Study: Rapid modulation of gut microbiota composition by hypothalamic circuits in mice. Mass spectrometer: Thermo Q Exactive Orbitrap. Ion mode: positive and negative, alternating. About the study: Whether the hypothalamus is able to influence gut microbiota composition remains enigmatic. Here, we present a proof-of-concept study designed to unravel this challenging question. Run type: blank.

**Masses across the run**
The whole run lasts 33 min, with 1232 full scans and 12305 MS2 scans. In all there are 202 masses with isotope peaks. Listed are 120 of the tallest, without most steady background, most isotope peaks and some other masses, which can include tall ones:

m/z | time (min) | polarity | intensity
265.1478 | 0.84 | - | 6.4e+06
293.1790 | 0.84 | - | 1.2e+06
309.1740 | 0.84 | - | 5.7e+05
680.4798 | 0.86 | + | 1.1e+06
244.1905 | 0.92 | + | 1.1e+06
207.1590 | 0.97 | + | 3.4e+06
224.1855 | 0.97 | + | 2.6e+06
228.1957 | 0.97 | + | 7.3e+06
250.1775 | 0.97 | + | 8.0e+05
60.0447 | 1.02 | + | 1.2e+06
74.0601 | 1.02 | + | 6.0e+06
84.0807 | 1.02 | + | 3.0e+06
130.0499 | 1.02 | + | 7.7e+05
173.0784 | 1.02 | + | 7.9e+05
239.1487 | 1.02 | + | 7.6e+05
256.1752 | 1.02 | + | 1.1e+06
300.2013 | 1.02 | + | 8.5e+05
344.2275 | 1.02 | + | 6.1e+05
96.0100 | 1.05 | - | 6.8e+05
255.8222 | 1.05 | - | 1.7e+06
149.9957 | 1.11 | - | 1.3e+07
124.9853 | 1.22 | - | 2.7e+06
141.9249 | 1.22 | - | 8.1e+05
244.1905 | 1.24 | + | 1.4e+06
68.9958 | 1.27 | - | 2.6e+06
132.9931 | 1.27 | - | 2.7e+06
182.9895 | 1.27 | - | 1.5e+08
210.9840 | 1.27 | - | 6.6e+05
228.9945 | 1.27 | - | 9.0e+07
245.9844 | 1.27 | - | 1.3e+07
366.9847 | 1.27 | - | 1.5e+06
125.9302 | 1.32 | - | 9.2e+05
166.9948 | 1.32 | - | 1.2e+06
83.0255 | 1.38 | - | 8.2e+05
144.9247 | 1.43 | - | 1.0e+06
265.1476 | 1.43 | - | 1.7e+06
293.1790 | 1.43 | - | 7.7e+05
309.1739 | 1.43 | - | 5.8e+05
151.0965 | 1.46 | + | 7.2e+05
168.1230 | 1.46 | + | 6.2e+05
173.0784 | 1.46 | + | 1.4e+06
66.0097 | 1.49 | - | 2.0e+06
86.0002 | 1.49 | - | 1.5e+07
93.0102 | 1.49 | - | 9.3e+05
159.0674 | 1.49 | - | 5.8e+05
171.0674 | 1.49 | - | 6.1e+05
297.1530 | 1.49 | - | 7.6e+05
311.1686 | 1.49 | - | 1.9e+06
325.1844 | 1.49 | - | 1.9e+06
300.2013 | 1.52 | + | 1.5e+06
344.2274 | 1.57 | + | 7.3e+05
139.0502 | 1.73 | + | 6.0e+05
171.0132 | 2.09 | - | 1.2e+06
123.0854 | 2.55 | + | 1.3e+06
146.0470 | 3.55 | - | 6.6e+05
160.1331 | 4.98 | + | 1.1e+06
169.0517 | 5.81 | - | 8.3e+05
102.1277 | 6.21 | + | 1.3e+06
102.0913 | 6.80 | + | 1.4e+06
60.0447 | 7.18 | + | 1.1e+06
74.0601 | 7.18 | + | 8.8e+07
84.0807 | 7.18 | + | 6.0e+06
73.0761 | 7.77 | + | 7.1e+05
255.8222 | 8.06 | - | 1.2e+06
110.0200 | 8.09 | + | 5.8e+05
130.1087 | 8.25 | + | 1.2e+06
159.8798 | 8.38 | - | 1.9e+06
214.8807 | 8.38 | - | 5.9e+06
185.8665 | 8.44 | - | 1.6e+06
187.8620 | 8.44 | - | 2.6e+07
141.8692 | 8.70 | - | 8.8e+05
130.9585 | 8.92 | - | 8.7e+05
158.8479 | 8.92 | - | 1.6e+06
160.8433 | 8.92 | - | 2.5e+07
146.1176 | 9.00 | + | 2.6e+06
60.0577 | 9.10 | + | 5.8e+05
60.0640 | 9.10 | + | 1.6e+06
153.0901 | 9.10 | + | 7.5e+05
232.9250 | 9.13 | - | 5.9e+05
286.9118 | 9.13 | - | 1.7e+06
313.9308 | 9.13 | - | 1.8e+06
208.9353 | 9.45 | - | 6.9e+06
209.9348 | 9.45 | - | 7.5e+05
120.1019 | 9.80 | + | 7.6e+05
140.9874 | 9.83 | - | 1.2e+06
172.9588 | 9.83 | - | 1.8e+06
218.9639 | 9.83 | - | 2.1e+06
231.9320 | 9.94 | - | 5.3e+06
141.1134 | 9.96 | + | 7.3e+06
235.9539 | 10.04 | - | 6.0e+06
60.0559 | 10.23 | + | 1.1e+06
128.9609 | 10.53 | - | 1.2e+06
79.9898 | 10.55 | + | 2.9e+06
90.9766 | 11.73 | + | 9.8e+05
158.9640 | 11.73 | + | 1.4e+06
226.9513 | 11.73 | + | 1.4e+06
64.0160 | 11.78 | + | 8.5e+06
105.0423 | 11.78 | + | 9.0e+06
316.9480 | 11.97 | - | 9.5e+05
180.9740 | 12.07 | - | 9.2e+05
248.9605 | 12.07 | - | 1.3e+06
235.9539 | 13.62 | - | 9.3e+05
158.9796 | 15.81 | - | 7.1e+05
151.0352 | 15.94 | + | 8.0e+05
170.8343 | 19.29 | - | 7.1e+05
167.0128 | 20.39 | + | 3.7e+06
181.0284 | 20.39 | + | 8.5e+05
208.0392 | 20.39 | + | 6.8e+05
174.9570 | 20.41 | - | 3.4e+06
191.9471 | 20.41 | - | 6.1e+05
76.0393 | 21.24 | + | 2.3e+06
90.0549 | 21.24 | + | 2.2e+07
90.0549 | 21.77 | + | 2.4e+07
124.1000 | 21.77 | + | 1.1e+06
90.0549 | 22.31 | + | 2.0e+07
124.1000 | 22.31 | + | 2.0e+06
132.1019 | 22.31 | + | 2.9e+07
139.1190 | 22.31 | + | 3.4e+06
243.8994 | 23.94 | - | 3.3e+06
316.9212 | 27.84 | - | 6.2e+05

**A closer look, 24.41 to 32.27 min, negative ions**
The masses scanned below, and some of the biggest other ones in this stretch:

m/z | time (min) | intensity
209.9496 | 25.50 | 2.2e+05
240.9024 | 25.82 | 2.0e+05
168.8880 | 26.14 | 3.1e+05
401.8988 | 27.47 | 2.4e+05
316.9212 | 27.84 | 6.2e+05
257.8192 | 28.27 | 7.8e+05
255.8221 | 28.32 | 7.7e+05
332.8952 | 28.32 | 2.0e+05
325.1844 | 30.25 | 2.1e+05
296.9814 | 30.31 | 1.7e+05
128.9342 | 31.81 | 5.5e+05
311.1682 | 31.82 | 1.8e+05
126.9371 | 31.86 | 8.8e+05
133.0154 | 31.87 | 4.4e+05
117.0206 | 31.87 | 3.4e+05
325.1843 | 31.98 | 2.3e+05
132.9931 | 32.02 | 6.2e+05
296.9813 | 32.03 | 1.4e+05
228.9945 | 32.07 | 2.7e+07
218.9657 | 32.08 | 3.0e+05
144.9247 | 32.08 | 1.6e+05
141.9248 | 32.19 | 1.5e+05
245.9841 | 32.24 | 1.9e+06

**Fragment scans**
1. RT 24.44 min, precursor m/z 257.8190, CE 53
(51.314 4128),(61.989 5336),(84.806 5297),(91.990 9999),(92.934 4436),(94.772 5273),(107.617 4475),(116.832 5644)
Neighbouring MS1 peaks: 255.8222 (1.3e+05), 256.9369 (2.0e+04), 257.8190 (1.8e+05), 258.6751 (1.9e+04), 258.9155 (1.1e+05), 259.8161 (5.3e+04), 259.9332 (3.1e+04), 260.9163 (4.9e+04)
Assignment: Reads as inorganic or metal-containing ion. A better scan would help confirm this. (p = 0.78)

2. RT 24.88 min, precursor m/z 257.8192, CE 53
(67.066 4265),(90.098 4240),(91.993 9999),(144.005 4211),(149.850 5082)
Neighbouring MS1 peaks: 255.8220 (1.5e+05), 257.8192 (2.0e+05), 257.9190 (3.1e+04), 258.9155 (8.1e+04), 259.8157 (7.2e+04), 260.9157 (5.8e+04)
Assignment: Reads as inorganic or metal-containing ion. A better scan would help confirm this. (p = 0.78)

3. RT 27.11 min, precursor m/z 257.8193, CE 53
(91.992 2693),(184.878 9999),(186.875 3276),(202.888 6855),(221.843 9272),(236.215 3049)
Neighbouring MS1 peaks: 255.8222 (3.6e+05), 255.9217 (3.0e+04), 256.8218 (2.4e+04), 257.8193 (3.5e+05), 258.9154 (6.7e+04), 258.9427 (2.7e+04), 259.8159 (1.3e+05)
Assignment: Reads as inorganic or metal-containing ion. (p = 0.80)

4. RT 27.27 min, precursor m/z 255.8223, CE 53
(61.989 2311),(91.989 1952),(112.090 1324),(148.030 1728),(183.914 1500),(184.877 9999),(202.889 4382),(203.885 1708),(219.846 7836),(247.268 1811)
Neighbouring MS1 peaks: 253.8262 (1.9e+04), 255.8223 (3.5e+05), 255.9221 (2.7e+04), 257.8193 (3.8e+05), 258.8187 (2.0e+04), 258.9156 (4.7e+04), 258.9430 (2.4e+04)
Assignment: Reads as inorganic or metal-containing ion. (p = 0.80)

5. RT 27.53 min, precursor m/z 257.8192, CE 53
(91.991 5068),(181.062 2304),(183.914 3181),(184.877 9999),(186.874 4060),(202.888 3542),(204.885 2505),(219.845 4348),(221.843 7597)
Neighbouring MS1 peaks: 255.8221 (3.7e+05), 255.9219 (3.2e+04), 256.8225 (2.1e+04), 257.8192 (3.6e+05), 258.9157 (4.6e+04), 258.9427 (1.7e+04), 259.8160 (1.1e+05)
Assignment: Reads as inorganic or metal-containing ion. (p = 0.80)

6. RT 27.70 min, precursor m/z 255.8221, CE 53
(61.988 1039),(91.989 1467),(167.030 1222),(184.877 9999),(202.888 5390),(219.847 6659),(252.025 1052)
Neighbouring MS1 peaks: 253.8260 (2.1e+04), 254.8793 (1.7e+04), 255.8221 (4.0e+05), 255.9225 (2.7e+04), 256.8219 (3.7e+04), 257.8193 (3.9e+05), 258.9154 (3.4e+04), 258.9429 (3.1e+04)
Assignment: Reads as inorganic or metal-containing ion. (p = 0.80)

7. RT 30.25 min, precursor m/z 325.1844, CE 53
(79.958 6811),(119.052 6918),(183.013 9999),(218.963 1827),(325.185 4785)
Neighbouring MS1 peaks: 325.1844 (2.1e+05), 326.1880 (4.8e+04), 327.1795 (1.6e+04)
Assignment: Likely formula C18H30O3S ([M-H]-, ion C18H29O3S-). (p = 0.97).
Peaks:
  m/z 325.185 C18H29O3S- (precursor)
  m/z 183.013 C8H7O3S-
Possible structures for C18H30O3S [M-H]- (probability):
  4-dodecan-3-ylbenzenesulfonic acid, CCCCCCCCCC(CC)c1ccc(S(=O)(=O)O)cc1 (0.14)
  2-dodecan-3-ylbenzenesulfonic acid, CCCCCCCCCC(CC)c1ccccc1S(=O)(=O)O (0.05)
  4-dodecan-2-ylbenzenesulfonic acid, CCCCCCCCCCC(C)c1ccc(S(=O)(=O)O)cc1 (0.05)
  not listed (0.76)

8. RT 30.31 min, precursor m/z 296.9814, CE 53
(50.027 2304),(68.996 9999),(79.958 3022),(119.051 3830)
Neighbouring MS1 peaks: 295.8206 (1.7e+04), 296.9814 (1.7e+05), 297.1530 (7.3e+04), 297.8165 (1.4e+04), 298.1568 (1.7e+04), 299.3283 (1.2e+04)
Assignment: Composition C5H4F6NaO6-; not identified further. Another ion of the same compound would help confirm this. (p = 0.90)

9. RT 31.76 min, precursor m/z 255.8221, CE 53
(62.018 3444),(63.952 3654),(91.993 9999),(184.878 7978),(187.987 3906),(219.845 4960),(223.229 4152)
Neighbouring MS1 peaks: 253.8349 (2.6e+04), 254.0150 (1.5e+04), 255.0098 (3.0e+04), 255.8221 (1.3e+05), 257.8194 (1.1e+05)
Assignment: Reads as inorganic or metal-containing ion. A better scan would help confirm this. (p = 0.78)

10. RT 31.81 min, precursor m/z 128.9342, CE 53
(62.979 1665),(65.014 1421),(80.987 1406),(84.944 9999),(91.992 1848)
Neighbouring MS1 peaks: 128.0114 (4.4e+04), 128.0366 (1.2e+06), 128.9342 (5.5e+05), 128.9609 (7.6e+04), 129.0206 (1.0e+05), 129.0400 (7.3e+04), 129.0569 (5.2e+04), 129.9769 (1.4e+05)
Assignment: Reads as inorganic or metal-containing ion. A better scan would help confirm this. (p = 0.78)

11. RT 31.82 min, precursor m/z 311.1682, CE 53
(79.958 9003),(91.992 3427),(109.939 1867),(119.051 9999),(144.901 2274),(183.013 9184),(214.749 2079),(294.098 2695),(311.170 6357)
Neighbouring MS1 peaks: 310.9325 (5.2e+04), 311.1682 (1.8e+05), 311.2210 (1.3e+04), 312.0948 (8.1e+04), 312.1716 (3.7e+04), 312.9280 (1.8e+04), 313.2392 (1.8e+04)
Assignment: Composition C17H27O3S-; not identified further. A better scan would help confirm this.

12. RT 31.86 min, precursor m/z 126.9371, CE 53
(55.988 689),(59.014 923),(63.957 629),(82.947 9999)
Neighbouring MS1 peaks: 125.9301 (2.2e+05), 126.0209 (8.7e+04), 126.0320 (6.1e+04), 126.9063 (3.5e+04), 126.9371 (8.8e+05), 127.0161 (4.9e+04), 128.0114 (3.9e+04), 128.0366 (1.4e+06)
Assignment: Reads as inorganic or metal-containing ion. (p = 0.65)

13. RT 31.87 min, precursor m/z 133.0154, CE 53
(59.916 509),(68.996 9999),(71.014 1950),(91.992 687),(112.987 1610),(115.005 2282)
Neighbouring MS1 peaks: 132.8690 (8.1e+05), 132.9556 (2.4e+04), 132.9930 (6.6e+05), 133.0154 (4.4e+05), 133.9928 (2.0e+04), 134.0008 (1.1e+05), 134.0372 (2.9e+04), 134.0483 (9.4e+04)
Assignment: Best ion formula, uncertain: C5HN4O-. A better scan would help confirm this. Some main peaks are unassigned, so the spectrum may be mixed. The spectrum may be mixed.

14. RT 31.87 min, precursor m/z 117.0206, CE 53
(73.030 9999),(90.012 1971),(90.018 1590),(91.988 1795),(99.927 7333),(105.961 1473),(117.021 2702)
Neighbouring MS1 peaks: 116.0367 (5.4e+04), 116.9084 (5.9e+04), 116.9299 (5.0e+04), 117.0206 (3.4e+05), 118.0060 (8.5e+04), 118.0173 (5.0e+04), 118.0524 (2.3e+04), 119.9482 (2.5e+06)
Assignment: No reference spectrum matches. No formula scored well. Losses from the precursor: CO2 to 73.030.

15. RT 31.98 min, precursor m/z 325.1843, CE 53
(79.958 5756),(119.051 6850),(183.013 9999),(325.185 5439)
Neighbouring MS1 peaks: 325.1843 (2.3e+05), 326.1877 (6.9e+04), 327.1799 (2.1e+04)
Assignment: Likely formula C18H30O3S ([M-H]-, ion C18H29O3S-). A better scan would help confirm this. (p = 0.75).
Peaks:
  m/z 325.185 C18H29O3S- (precursor)
  m/z 119.051 C8H7O-
Possible structures for C18H30O3S [M-H]- (probability):
  4-dodecan-3-ylbenzenesulfonic acid, CCCCCCCCCC(CC)c1ccc(S(=O)(=O)O)cc1 (0.17)
  4-dodecan-4-ylbenzenesulfonic acid, CCCCCCCCC(CCC)c1ccc(S(=O)(=O)O)cc1 (0.06)
  4-dodecan-5-ylbenzenesulfonic acid, CCCCCCCC(CCCC)c1ccc(S(=O)(=O)O)cc1 (0.03)
  not listed (0.74)

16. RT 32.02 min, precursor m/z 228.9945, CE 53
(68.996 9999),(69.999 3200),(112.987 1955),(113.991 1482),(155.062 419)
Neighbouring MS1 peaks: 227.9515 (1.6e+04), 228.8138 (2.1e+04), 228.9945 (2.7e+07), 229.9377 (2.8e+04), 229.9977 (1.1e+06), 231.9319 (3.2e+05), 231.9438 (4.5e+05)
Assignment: Composition C4H3F6O4-; not identified further. A better scan would help confirm this. (p = 0.96).
Peaks:
  m/z 68.996 CF3-

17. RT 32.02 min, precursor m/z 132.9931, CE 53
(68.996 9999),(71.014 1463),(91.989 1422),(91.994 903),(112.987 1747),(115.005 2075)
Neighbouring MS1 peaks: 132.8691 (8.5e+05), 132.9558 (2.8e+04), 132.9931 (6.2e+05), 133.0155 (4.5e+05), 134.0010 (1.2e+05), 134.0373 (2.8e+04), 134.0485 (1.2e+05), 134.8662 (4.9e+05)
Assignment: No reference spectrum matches. No formula scored well. The spectrum may be mixed.

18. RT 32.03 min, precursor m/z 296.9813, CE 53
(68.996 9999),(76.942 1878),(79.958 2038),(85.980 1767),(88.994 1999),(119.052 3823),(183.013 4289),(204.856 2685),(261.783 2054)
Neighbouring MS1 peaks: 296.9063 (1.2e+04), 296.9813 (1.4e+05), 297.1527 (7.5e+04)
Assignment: Best ion formula, uncertain: C5H4F6NaO6-. Another ion of the same compound would help confirm this. Some main peaks are unassigned, so the spectrum may be mixed.

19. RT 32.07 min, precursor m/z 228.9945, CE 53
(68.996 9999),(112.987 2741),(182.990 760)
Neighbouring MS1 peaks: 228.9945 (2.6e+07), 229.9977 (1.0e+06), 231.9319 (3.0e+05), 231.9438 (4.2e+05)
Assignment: Best ion formula, uncertain: C4H3F6O4-. (p = 0.84).
Peaks:
  m/z 182.990 C3HF6O2-
  m/z 68.996 CF3-

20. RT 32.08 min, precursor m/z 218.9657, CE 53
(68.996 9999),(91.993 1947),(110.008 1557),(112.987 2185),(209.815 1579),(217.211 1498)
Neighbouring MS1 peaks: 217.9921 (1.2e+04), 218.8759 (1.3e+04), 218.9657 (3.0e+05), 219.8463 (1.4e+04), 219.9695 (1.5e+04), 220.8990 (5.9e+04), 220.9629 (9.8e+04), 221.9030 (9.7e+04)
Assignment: [M+Cl]- of C3H2F6O2; a weak lead is 1,1,1,3,3,3-hexafluoropropane-2,2-diol, OC(O)(C(F)(F)F)C(F)(F)F or something close to it. (p = 0.51).
Peaks:
  m/z 68.996 CF3-
Possible structures for C3H2F6O2 [M+Cl]- (probability):
  1,1,1,3,3,3-hexafluoropropane-2,2-diol, OC(O)(C(F)(F)F)C(F)(F)F (0.46)
  not listed (0.54)

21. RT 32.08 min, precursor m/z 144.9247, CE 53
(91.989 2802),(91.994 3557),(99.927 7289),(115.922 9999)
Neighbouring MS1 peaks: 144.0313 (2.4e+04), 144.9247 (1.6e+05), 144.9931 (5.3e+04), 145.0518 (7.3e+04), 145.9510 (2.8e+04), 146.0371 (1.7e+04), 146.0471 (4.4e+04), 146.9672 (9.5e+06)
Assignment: Reads as inorganic or metal-containing ion. A better scan would help confirm this. (p = 0.78)

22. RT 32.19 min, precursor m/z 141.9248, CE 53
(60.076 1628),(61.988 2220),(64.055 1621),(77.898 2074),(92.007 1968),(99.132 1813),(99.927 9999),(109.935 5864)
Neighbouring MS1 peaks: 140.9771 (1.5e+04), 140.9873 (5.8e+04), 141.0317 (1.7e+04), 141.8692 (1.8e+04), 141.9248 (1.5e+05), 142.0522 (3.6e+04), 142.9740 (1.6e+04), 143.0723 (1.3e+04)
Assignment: Reads as inorganic or metal-containing ion. A better scan would help confirm this. (p = 0.78)

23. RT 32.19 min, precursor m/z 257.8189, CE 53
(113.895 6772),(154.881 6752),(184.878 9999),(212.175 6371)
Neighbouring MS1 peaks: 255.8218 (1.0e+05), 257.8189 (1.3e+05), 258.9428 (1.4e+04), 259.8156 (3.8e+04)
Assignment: Reads as inorganic or metal-containing ion. (p = 0.65)

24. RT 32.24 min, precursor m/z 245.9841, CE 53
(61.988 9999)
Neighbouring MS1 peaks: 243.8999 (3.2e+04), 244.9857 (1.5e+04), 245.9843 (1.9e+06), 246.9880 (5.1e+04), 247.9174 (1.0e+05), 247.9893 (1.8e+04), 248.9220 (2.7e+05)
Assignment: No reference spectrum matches. Candidate ion formulas, none certain: C4H9NO7PS-, score 0.18.

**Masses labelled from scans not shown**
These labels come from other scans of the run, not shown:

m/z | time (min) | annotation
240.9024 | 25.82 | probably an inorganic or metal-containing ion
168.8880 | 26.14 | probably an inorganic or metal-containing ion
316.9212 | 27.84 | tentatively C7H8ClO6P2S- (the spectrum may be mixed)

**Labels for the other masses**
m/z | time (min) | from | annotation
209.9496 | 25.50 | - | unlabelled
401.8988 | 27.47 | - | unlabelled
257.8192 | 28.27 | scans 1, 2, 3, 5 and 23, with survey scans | probably an isotope peak of 255.8221
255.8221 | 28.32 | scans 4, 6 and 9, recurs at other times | probably an inorganic or metal-containing ion (perhaps background, or a peak's tail)
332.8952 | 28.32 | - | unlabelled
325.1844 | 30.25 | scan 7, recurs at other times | probably C18H30O3S [M-H]- (perhaps background, or a peak's tail)
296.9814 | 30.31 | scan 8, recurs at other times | probably C5H4F6NaO6- (perhaps background, or a peak's tail)
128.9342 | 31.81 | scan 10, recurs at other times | probably an inorganic or metal-containing ion (perhaps background, or a peak's tail)
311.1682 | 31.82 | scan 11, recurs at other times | probably C17H27O3S- (perhaps background, or a peak's tail)
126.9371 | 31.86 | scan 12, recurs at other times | probably an inorganic or metal-containing ion (perhaps background, or a peak's tail)
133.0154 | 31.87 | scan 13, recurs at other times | tentatively C5HN4O- (the spectrum may be mixed) (perhaps background, or a peak's tail)
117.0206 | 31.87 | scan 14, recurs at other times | unlabelled (perhaps background, or a peak's tail)
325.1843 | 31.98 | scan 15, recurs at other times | probably C18H30O3S [M-H]- (perhaps background, or a peak's tail)
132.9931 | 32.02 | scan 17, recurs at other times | unlabelled (perhaps background, or a peak's tail)
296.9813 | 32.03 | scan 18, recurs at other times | tentatively C5H4F6NaO6- (the spectrum may be mixed) (perhaps background, or a peak's tail)
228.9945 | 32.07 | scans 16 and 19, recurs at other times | probably C4H3F6O4- (perhaps background, or a peak's tail)
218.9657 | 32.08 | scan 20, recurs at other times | tentatively 1,1,1,3,3,3-hexafluoropropane-2,2-diol or an isomer, C3H2F6O2 [M+Cl]-, usually a lab contaminant (perhaps background, or a peak's tail)
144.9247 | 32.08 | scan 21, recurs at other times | probably an inorganic or metal-containing ion (perhaps background, or a peak's tail)
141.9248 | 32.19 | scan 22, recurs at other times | probably an inorganic or metal-containing ion (perhaps background, or a peak's tail)
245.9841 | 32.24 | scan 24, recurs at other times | unlabelled (perhaps background, or a peak's tail)